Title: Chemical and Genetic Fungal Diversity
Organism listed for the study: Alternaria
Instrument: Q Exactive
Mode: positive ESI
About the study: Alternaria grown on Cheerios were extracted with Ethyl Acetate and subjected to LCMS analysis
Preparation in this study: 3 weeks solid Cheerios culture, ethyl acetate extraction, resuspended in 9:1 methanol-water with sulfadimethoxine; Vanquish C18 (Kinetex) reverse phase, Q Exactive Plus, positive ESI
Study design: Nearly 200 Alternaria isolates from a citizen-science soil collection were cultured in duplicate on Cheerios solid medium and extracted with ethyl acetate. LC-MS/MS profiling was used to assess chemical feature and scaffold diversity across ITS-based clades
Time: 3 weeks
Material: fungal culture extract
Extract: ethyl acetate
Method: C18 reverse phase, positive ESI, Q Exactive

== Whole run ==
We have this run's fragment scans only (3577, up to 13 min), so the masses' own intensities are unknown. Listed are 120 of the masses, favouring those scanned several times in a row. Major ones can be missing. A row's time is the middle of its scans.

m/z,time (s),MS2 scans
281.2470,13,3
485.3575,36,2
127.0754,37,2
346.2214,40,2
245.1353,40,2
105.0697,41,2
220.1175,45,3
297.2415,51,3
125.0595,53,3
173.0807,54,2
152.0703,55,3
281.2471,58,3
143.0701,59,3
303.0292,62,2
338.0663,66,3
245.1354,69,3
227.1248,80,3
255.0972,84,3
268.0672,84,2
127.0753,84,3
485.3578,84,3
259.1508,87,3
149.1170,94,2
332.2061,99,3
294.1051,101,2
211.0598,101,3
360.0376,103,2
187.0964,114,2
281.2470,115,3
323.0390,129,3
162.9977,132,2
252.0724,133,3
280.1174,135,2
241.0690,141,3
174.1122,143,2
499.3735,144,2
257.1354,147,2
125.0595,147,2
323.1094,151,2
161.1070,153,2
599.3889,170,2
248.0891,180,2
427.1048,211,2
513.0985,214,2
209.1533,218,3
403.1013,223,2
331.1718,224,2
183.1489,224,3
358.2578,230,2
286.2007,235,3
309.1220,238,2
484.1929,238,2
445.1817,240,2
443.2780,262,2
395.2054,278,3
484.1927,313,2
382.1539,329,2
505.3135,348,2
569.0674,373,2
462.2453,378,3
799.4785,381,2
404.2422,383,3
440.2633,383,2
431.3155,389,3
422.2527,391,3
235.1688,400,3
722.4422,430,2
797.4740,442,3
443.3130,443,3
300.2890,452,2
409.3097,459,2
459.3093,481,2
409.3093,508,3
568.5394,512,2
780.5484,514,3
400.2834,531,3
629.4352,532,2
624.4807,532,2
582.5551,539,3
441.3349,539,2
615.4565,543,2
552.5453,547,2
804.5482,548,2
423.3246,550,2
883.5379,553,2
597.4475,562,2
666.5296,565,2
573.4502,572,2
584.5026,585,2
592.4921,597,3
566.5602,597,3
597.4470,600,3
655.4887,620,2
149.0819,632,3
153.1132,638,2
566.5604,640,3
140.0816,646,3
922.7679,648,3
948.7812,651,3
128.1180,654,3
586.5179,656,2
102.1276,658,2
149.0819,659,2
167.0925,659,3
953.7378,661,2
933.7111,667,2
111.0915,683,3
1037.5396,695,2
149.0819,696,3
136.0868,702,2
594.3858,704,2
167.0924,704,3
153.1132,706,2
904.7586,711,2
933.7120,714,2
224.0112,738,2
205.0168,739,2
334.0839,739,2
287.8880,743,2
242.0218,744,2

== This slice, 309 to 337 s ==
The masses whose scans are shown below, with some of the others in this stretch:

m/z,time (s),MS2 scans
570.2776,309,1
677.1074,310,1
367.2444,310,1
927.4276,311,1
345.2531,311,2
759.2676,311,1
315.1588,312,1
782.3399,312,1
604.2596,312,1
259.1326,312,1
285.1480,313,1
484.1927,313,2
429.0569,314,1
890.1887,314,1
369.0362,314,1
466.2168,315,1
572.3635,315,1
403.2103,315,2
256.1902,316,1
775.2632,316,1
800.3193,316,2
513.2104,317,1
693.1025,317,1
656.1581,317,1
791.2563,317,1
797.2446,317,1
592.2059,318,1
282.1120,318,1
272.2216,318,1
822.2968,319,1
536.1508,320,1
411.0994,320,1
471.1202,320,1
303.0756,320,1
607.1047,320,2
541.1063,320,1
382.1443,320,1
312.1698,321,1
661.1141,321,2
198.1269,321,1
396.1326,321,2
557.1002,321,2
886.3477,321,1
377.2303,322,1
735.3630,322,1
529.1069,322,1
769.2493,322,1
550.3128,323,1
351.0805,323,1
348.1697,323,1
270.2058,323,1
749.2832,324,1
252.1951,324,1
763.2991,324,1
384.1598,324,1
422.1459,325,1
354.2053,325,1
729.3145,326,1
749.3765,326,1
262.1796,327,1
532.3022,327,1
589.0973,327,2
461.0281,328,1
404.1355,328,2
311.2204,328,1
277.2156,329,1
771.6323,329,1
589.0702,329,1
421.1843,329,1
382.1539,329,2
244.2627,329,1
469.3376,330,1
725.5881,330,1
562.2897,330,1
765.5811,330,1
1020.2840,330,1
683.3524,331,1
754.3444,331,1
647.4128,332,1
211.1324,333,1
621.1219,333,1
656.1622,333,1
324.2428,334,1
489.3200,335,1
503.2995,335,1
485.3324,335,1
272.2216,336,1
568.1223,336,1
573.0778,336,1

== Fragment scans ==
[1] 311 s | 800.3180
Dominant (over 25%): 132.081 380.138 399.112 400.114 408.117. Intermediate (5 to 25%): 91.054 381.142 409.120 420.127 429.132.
By mass alone: 132.081 C9H10N+, 91.054 C7H7+. No formula scored well. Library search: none.

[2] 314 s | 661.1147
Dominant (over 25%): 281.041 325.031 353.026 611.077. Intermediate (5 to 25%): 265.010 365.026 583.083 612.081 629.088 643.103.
Likely formula C31H26O15 ([M+Na]+, ion C31H26NaO15+). (p = 0.94).
Assigned peaks: 281.041 = C14H10NaO5+ | 325.031 = C15H10NaO7+ | 353.026 = C16H10NaO8+ | 365.026 = C17H10NaO8+ | 583.083 = C29H20NaO12+ loss of C2H6O3 | 629.088 = C30H22NaO14+ loss of CH4O | 643.103 = C31H24NaO14+ loss of H2O

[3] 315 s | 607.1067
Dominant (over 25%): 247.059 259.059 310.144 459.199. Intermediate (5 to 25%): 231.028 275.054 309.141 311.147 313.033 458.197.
Tentatively Xanthoepocin 130120, COC12OC1(C13OC1(OC)C(=O)c1cc4cc(C)oc(=O)c4c(O)c1C3O)C(O)c1c(cc3cc(C)oc(=O)c3c1O)C2=O (C30H22O14, [M+H]+). (p = 0.60). Likely class: Naphthopyrans.
Ranked candidates for C30H22O14 [M+H]+: Xanthoepocin 130120, COC12OC1(C13OC1(OC)C(=O)c1cc4cc(C)oc(=O)c4c(O)c1C3O)C(O)c1c(cc3cc(C)oc(=O)c3c1O)C2=O: 0.60 | Diaporine, COC12OC1(C13OC1(OC)C(=O)c1cc4oc(C)cc(=O)c4c(O)c1C3O)C(O)c1c(cc3oc(C)cc(=O)c3c1O)C2=O: 0.11 | something else: 0.29
Assigned peaks: 231.028 = C12H7O5+ | 247.059 = C13H11O5+ | 259.059 = C14H11O5+ | 275.054 = C14H11O6+ | 313.033 = C16H9O7+

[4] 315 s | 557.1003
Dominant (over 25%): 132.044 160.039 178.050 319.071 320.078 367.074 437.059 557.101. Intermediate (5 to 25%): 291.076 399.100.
Tentatively LL-S 88beta, CSC12CC3=COC=CC(OC(C)=O)C3N1C(=O)C1(SC)CC3=COC=CC(OC(C)=O)C3N1C2=O or a related isomer (C24H26N2O8S2, [M+Na]+). (p = 0.50). Likely class: Carboxylic acids and derivatives. Another ion of the same compound would help confirm this.
Assigned peaks: 132.044 = C8H6NO+ | 178.050 = C9H8NO3+ | 437.059 = C20H18N2NaO4S2+ loss of C4H8O4 | 557.101 = C24H26N2NaO8S2+ precursor

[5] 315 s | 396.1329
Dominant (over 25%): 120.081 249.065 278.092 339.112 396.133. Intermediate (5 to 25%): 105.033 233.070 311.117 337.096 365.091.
Level 2: 6'-methyl-3-phenylspiro[oxirane-2,7'-quinazolino[3,2-a][1,4]benzodiazepine]-5',13'-dione | C24H17N3O3 | [M+H]+ | CN1C(=O)c2ccccc2-n2c(nc3ccccc3c2=O)C12OC2c1ccccc1 Stereochemistry is not determined. (Organoheterocyclic compounds > Pyrimidodiazepines).
Assigned peaks: 105.033 = C7H5O+ benzoyl | 120.081 = C8H10N+ | 233.070 = C15H9N2O+ loss of C9H9NO2 | 249.065 = C15H9N2O2+ loss of C9H9NO | 278.092 = C16H12N3O2+ loss of C8H6O | 311.117 = C21H15N2O+ loss of C3H3NO2 | 337.096 = C22H13N2O2+ loss of C2H5NO | 339.112 = C22H15N2O2+ loss of C2H3NO | 365.091 = C23H13N2O3+ loss of CH5N | 396.133 = C24H18N3O3+ precursor

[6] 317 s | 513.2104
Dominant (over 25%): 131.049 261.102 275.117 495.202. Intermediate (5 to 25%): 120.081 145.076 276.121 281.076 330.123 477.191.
Likely formula C29H28N4O5 ([M+H]+, ion C29H29N4O5+). (p = 0.99). Likely class: Carboxylic acids and derivatives.
Assigned peaks: 120.081 = C8H10N+ | 131.049 = C9H7O+ | 145.076 = C9H9N2+ | 261.102 = C17H13N2O+ | 275.117 = C18H15N2O+ | 330.123 = C20H16N3O2+ loss of C9H13NO3 | 477.191 = C29H25N4O3+ loss of 2 H2O | 495.202 = C29H27N4O4+ loss of H2O

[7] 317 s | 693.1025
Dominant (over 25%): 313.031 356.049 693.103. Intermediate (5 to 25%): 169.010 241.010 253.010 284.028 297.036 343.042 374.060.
Tentative formulas, best first: C24H31NaO20P+, score 0.18. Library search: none.

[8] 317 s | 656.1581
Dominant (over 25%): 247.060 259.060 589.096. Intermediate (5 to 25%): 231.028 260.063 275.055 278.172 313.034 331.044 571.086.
Appears at about the same time as scan 2, and together they fit one molecule, C31H26O15, as [M+Na]+ there and [M+NH4]+ here. The ion is then C31H30NO15+.
Assigned peaks: 231.028 = C12H7O5+ | 247.060 = C13H11O5+ | 259.060 = C14H11O5+ | 275.055 = C14H11O6+ | 313.034 = C16H9O7+ | 331.044 = C16H11O8+ | 571.086 = C30H19O12+ | 589.096 = C30H21O13+

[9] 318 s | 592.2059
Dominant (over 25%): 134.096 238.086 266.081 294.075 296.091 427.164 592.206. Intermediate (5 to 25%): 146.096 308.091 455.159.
Best ion formula, uncertain: C29H31ClN7O5+. (p = 0.58).
Ranked candidates for C29H30ClN7O5 [M+H]+: CNC(=O)c1nnc(NC(=O)C2CC2)cc1Nc1cccc(C(=O)Nc2ccc(N3CCCCC3=O)c(Cl)c2)c1OC: 0.14 | something else: 0.86
Assigned peaks: 134.096 = C9H12N+ | 146.096 = C10H12N+ | 592.206 = C29H31ClN7O5+ precursor

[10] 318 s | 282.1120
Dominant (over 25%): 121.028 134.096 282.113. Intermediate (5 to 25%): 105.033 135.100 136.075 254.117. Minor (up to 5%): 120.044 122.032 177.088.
Likely formula C17H15NO3 ([M+H]+, ion C17H16NO3+). (p = 0.72).
Assigned peaks: 105.033 = C7H5O+ loss of C10H11NO2 | 120.044 = C7H6NO+ loss of C10H10O2 | 121.028 = C7H5O2+ loss of C10H11NO | 134.096 = C9H12N+ loss of C8H4O3 | 136.075 = C8H10NO+ loss of C9H6O2 | 254.117 = C16H16NO2+ loss of CO | 282.113 = C17H16NO3+ precursor

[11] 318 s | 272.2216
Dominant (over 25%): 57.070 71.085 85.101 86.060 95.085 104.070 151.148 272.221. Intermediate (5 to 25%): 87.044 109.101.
Likely formula C15H29NO3 ([M+H]+, ion C15H30NO3+). (p = 0.94). Likely class: Carboxylic acids and derivatives.
Assigned peaks: 57.070 = C4H9+ | 71.085 = C5H11+ | 85.101 = C6H13+ loss of C9H17NO3 | 86.060 = C4H8NO+ loss of C11H22O2 | 87.044 = C4H7O2+ loss of C11H23NO | 95.085 = C7H11+ loss of C8H19NO3 | 104.070 = C4H10NO2+ loss of C11H20O | 109.101 = C8H13+ loss of C7H17NO3 | 151.148 = C11H19+ loss of C4H11NO3 | 272.221 = C15H30NO3+ precursor

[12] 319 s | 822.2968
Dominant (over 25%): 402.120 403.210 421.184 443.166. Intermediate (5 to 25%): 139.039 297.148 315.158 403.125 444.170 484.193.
By mass alone: 139.039 C7H7O3+. No formula scored well. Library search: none.

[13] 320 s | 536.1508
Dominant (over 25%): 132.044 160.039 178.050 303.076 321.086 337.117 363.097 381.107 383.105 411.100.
Likely formula C24H26N2O7S2 ([M+NH4]+, ion C24H30N3O7S2+). (p = 1.00). Likely class: Carboxylic acids and derivatives.
Ranked candidates for C24H26N2O7S2 [M+NH4]+: CSC12CC3=CC=CC(OC(C)=O)C3N1C(=O)C1(SC)CC3=COC=CC(OC(C)=O)C3N1C2=O: 0.48 | something else: 0.52
Assigned peaks: 132.044 = C8H6NO+ | 160.039 = C9H6NO2+ | 178.050 = C9H8NO3+ | 303.076 = C12H17NO6S+• | 321.086 = C18H13N2O4+ | 337.117 = C19H17N2O4+ loss of C5H13NO3S2 | 363.097 = C21H19N2S2+ | 383.105 = C20H19N2O4S+ loss of C4H11NO3S | 411.100 = C21H19N2O5S+

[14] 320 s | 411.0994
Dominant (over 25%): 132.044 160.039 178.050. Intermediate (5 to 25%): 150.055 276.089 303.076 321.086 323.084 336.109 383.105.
Best ion formula, uncertain: C21H19N2O5S+. (p = 0.78).
Assigned peaks: 132.044 = C8H6NO+ | 150.055 = C8H8NO2+ | 160.039 = C9H6NO2+ | 178.050 = C9H8NO3+ | 303.076 = C18H11N2O3+ loss of C3H8O2S | 321.086 = C18H13N2O4+ loss of C3H6OS | 323.084 = C18H15N2O2S+ loss of C3H4O3 | 336.109 = C19H16N2O4+• | 383.105 = C20H19N2O4S+ loss of CO

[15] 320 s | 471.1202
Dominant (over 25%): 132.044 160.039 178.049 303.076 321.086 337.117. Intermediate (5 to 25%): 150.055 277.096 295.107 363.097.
Tentative formulas, best first: C23H23N2O7S+, score 0.14. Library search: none.

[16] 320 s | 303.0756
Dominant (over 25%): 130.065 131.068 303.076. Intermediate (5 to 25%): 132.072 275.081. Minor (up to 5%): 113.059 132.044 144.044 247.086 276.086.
Mass differences fit CO to 275.081. By mass alone: 130.065 C9H8N+, 113.059 C6H9O2+. No formula scored well. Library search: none.

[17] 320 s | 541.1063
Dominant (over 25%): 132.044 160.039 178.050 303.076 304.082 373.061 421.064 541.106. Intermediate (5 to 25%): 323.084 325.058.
Comes out with scan 13, and the two masses fit one molecule, C24H26N2O7S2, as [M+NH4]+ there and [M+Na]+ here. The ion is then C24H26N2NaO7S2+.
Assigned peaks: 132.044 = C8H6NO+ | 178.050 = C9H8NO3+ | 373.061 = C19H14N2NaO3S+ loss of C5H12O4S | 421.064 = C20H18N2NaO3S2+ loss of C4H8O4 | 541.106 = C24H26N2NaO7S2+ precursor

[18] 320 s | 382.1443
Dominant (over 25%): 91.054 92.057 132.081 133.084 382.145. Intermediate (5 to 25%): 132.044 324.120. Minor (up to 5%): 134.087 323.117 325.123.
By mass alone: 132.081 C9H10N+, 91.054 C7H7+. Tentative formulas, best first: C13H24N3O10+, score 0.32. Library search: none.

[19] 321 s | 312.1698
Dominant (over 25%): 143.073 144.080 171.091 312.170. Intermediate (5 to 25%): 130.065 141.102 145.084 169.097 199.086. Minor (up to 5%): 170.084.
The ion is C18H22N3O2+. (p = 1.00). Likely class: Indoles and derivatives.
Assigned peaks: 130.065 = C9H8N+ loss of C9H14N2O2 | 141.102 = C7H13N2O+ loss of C11H9NO | 143.073 = C10H9N+• | 144.080 = C10H10N+ loss of C8H12N2O2 | 169.097 = C8H13N2O2+ loss of C10H9N | 171.091 = C11H11N2+ loss of C7H11NO2 | 199.086 = C12H11N2O+ loss of C6H11NO | 312.170 = C18H22N3O2+ precursor

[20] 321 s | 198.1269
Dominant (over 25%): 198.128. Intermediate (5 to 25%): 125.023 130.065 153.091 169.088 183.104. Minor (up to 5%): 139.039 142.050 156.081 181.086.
Likely formula C14H15N ([M+H]+, ion C14H16N+).

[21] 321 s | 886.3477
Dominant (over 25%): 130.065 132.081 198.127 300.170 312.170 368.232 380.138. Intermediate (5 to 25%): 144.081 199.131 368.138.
By mass alone: 144.081 C10H10N+, 132.081 C9H10N+, 130.065 C9H8N+. No formula scored well. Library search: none.

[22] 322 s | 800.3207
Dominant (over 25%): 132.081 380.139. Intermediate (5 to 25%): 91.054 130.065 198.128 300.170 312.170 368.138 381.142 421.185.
By mass alone: 132.081 C9H10N+, 130.065 C9H8N+, 91.054 C7H7+. No formula scored well. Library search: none.

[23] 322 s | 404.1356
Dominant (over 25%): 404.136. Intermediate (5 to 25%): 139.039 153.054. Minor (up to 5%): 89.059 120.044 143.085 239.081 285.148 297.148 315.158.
[M+Na]+ of C24H19N3O2, probably Benzomalvin-A, CN1C(=O)c2ccccc2-n2c(nc3ccccc3c2=O)C1Cc1ccccc1. (p = 0.81). Likely class: Pyrimidodiazepines. Another ion of the same compound would help confirm this.
Assigned peaks: 120.044 = C7H6NO+ | 139.039 = C8H6NNa+• | 143.085 = C11H11+ | 153.054 = C9H8NNa+• | 239.081 = C14H11N2O2+ loss of C10H8NNa | 404.136 = C24H19N3NaO2+ precursor

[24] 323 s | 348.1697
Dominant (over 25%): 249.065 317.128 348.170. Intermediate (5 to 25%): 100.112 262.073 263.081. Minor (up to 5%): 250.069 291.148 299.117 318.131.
The ion is C21H22N3O2+. (p = 0.96). Likely class: Pyrimidodiazepines.
Assigned peaks: 100.112 = C6H14N+ | 249.065 = C15H9N2O2+ loss of C6H13N | 262.073 = C16H10N2O2+• | 263.081 = C16H11N2O2+ loss of C5H11N | 291.148 = C19H19N2O+ loss of C2H3NO | 299.117 = C20H15N2O+ | 317.128 = C20H17N2O2+ loss of CH5N | 348.170 = C21H22N3O2+ precursor

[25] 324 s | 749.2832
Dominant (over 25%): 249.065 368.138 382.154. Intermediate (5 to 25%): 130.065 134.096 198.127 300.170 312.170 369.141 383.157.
By mass alone: 134.096 C9H12N+, 130.065 C9H8N+. Tentative formulas, best first: C38H45N4O10S+, score 0.12. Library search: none.

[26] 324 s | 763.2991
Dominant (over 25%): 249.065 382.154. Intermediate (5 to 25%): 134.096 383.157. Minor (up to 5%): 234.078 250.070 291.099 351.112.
Appears at about the same time as scan 23, and together they fit one molecule, C24H19N3O2, as [M+Na]+ there and [2M+H]+ here. So this ion is probably C48H39N6O4+.
Assigned peaks: 134.096 = C9H12N+ | 249.065 = C15H9N2O2+ | 382.154 = C24H20N3O2+

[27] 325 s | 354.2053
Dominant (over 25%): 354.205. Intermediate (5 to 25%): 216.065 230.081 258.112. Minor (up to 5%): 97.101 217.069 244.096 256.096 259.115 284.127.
Level 2: C22H27NO3 | [M+H]+ | c1(-c2ccc(O)cc2)c[nH]c(=O)c2c1OC(C)C1(C)CC(C)CC(C)C21. Compound class: Organoheterocyclic compounds / Pyranopyridines.
Assigned peaks: 216.065 = C12H10NO3+ loss of C10H18 | 230.081 = C13H12NO3+ loss of C9H16 | 244.096 = C14H14NO3+ loss of C8H14 | 258.112 = C15H16NO3+ loss of C7H12 | 284.127 = C17H18NO3+ loss of C5H10 | 354.205 = C22H28NO3+ precursor

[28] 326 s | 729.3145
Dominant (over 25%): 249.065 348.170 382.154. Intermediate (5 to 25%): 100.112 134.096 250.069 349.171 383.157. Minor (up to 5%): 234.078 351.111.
By mass alone: 134.096 C9H12N+, 100.112 C6H14N+. No formula scored well. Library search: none.

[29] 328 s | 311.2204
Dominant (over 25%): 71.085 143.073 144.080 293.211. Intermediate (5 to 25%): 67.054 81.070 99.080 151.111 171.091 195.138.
Best ion formula, uncertain: C18H31O4+. Much of the strong signal is not assigned to this ion.

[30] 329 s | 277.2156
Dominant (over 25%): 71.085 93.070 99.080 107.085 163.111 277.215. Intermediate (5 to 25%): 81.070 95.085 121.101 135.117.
The ion is C18H29O2+. (p = 1.00).
Assigned peaks: 71.085 = C5H11+ | 81.070 = C6H9+ loss of C12H20O2 | 93.070 = C7H9+ loss of C11H20O2 | 95.085 = C7H11+ loss of C11H18O2 | 99.080 = C6H11O+ loss of C12H18O | 107.085 = C8H11+ loss of C10H18O2 | 121.101 = C9H13+ loss of C9H16O2 | 135.117 = C10H15+ loss of C8H14O2 | 163.111 = C11H15O+ loss of C7H14O | 277.215 = C18H29O2+ precursor

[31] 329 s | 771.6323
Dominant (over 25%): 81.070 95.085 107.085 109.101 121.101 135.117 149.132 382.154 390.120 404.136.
By mass alone: 149.132 C11H17+, 135.117 C10H15+, 121.101 C9H13+, 109.101 C8H13+, 107.085 C8H11+, 95.085 C7H11+, 81.070 C6H9+. No formula scored well. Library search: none.

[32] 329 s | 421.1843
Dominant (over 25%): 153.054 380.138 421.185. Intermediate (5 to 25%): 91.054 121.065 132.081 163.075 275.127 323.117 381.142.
Likely formula C22H28O8 ([M+H]+, ion C22H29O8+).

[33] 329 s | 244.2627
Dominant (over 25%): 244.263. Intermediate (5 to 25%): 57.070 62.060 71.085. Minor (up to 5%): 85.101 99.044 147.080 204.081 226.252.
Likely formula C15H33NO ([M+H]+, ion C15H34NO+). (p = 0.99).
Ranked candidates for C15H33NO [M+H]+: 2-(tridecan-2-ylamino)ethanol, CCCCCCCCCCCC(C)NCCO: 0.16 | something else: 0.84
Assigned peaks: 57.070 = C4H9+ loss of C11H25NO | 62.060 = C2H8NO+ loss of C13H26 | 71.085 = C5H11+ loss of C10H23NO | 85.101 = C6H13+ loss of C9H21NO | 244.263 = C15H34NO+ precursor

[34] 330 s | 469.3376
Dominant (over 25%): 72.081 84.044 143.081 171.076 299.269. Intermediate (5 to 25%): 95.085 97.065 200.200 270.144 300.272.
Best ion formula, uncertain: C24H45N4O5+. (p = 0.73). Likely class: Carboxylic acids and derivatives.
Ranked candidates for C24H44N4O5 [M+H]+: CCCCCCCCCCCC(=O)NC(=O)C(NC(=O)C(CCC(N)=O)NC(C)=O)C(C)C (in silico): 0.12 | something else: 0.88
Assigned peaks: 72.081 = C4H10N+ | 84.044 = C4H6NO+ | 95.085 = C7H11+ | 97.065 = C6H9O+ | 143.081 = C6H11N2O2+ | 171.076 = C7H11N2O3+ | 200.200 = C12H26NO+ | 270.144 = C12H20N3O4+ loss of C12H25NO | 299.269 = C17H35N2O2+ loss of C7H10N2O3

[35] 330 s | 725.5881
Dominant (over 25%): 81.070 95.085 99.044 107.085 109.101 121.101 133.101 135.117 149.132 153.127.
By mass alone: 153.127 C10H17O+, 149.132 C11H17+, 135.117 C10H15+, 133.101 C10H13+, 121.101 C9H13+, 109.101 C8H13+, 107.085 C8H11+, 99.044 C5H7O2+, 95.085 C7H11+, 81.070 C6H9+. Tentative formulas, best first: C41H82NaO8+, score 0.20. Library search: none.

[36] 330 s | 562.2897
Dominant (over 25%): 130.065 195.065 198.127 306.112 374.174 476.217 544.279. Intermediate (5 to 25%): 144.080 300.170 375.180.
Likely formula C32H39N3O6 ([M+H]+, ion C32H40N3O6+). (p = 0.82).
Assigned peaks: 130.065 = C9H8N+ | 144.080 = C10H10N+ | 195.065 = C10H11O4+ | 198.127 = C14H16N+ | 300.170 = C17H22N3O2+ | 306.112 = C19H16NO3+ | 374.174 = C24H24NO3+ loss of C8H16N2O3 | 476.217 = C27H30N3O5+ loss of C5H10O | 544.279 = C32H38N3O5+ loss of H2O

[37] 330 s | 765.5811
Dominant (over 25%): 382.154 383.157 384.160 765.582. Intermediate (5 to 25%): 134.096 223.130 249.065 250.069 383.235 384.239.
By mass alone: 134.096 C9H12N+. No formula scored well. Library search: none.

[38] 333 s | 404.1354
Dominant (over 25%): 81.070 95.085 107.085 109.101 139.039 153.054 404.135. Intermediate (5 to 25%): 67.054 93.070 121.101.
Tentatively Benzomalvin-A, CN1C(=O)c2ccccc2-n2c(nc3ccccc3c2=O)C1Cc1ccccc1 (C24H19N3O2, [M+Na]+). Another ion of the same compound would help confirm this. (p = 0.61).
Assigned peaks: 67.054 = C5H7+ | 81.070 = C6H9+ | 93.070 = C7H9+ | 95.085 = C7H11+ | 107.085 = C8H11+ | 139.039 = C8H6NNa+• | 153.054 = C9H8NNa+• | 404.135 = C24H19N3NaO2+ precursor

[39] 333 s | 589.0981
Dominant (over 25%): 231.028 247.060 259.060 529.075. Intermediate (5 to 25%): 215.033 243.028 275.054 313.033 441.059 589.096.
The ion is C30H21O13+. (p = 1.00). Likely class: Naphthopyrans.
Assigned peaks: 215.033 = C12H7O4+ | 231.028 = C12H7O5+ | 243.028 = C13H7O5+ | 247.060 = C13H11O5+ | 259.060 = C14H11O5+ | 275.054 = C14H11O6+ | 313.033 = C16H9O7+ | 441.059 = C25H13O8+ loss of C5H8O5 | 529.075 = C28H17O11+ loss of C2H4O2 | 589.096 = C30H21O13+ precursor

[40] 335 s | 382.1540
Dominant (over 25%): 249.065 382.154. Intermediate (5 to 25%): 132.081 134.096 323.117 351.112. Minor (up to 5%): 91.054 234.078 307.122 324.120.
This mass peaks at the same time as that of scan 23, and the two masses fit one molecule, C24H19N3O2, as [M+Na]+ there and [M+H]+ here. Formula C24H19N3O2, ion [M+H]+. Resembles Benzomalvin-A (CN1C(=O)c2ccccc2-n2c(nc3ccccc3c2=O)C1Cc1ccccc1) but not peak for peak; possibly an isomer. Compound class: Organoheterocyclic compounds / Pyrimidodiazepines.
Assigned peaks: 134.096 = C9H12N+ | 234.078 = C15H10N2O+• | 249.065 = C15H9N2O2+ loss of C9H11N | 307.122 = C22H15N2+ loss of C2H5NO2 | 323.117 = C22H15N2O+ loss of C2H5NO | 351.112 = C23H15N2O2+ loss of CH5N | 382.154 = C24H20N3O2+ precursor

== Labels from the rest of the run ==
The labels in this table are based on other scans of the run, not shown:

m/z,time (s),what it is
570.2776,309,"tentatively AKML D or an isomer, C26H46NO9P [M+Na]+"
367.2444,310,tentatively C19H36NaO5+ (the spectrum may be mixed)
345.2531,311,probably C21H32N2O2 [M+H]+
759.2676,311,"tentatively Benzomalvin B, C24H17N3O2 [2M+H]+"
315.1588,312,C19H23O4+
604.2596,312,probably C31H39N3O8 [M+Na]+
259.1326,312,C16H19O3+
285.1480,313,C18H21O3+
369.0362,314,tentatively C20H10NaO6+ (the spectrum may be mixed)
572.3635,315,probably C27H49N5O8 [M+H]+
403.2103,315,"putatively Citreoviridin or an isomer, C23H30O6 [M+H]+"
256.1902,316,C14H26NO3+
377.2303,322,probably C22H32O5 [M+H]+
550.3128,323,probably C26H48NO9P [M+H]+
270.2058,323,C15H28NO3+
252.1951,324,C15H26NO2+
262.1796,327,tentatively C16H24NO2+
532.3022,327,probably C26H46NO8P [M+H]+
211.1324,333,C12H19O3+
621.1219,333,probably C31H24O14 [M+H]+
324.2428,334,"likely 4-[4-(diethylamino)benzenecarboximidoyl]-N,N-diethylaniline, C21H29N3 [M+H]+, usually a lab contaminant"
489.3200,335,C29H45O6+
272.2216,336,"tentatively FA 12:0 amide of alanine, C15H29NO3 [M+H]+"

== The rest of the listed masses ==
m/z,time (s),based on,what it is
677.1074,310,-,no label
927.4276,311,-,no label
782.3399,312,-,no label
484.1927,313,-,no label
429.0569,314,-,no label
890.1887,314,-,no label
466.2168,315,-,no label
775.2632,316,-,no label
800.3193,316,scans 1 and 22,no label
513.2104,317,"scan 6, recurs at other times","probably C29H28N4O5 [M+H]+ (perhaps background, or a peak's tail)"
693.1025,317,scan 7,no label
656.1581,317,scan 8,probably C31H26O15 [M+NH4]+
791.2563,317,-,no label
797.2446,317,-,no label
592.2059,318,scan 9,tentatively C29H31ClN7O5+
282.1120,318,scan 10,probably C17H15NO3 [M+H]+
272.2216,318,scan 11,probably C15H29NO3 [M+H]+
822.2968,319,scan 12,no label
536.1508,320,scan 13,probably C24H26N2O7S2 [M+NH4]+
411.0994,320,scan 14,tentatively C21H19N2O5S+
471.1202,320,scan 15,no label
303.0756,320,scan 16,no label
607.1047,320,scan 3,"tentatively Xanthoepocin 130120, C30H22O14 [M+H]+"
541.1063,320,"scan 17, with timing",probably [M+Na]+ of the molecule that gives 536.1508 (C24H26N2O7S2)
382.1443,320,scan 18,no label
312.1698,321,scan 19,C18H22N3O2+
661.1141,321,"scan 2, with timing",probably [M+Na]+ of the molecule that gives 656.1581 (C31H26O15)
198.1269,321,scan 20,probably C14H15N [M+H]+
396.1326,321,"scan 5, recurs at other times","putatively 6'-methyl-3-phenylspiro[oxirane-2,7'-quinazolino[3,2-a][1,4]benzodiazepine]-5',13'-dione, C24H17N3O3 [M+H]+ (perhaps background, or a peak's tail)"
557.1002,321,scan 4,"tentatively LL-S 88beta or an isomer, C24H26N2O8S2 [M+Na]+"
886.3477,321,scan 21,no label
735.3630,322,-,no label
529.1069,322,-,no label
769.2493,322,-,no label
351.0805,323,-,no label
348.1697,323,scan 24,C21H22N3O2+
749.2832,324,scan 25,no label
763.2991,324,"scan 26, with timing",probably [2M+H]+ of the molecule that gives 404.1355 (likely Benzomalvin-A)
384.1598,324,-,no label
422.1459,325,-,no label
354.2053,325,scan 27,"putatively CC1CC(C)C2c3c(c(-c4ccc(O)cc4)c[nH]c3=O)OC(C)C2(C)C1, C22H27NO3 [M+H]+"
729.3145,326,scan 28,no label
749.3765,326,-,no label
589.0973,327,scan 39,C30H21O13+
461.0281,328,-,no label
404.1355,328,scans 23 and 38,"likely Benzomalvin-A, C24H19N3O2 [M+Na]+"
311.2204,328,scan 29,tentatively C18H31O4+ (the spectrum may be mixed)
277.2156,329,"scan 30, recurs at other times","C18H29O2+ (perhaps background, or a peak's tail)"
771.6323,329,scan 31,no label
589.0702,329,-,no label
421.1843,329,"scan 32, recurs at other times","probably C22H28O8 [M+H]+ (perhaps background, or a peak's tail)"
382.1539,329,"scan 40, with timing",probably [M+H]+ of the molecule that gives 404.1355 (likely Benzomalvin-A)
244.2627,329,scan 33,probably C15H33NO [M+H]+
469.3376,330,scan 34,tentatively C24H45N4O5+
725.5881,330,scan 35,no label
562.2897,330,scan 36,probably C32H39N3O6 [M+H]+
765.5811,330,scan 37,no label
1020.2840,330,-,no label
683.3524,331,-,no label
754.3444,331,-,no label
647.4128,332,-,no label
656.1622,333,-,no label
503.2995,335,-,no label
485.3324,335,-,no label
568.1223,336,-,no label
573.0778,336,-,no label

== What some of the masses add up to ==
- At 317 s, 2 masses probably come from one molecule, C31H26O15: 656.1581 [M+NH4]+ and 661.1141 [M+Na]+.
- At 320 s, 2 masses probably come from one molecule, C24H26N2O7S2: 536.1508 [M+NH4]+ and 541.1063 [M+Na]+.
- At 328 s, 3 masses probably come from one molecule, likely Benzomalvin-A (C24H19N3O2): 404.1355 [M+Na]+, 382.1539 [M+H]+ and 763.2991 [2M+H]+.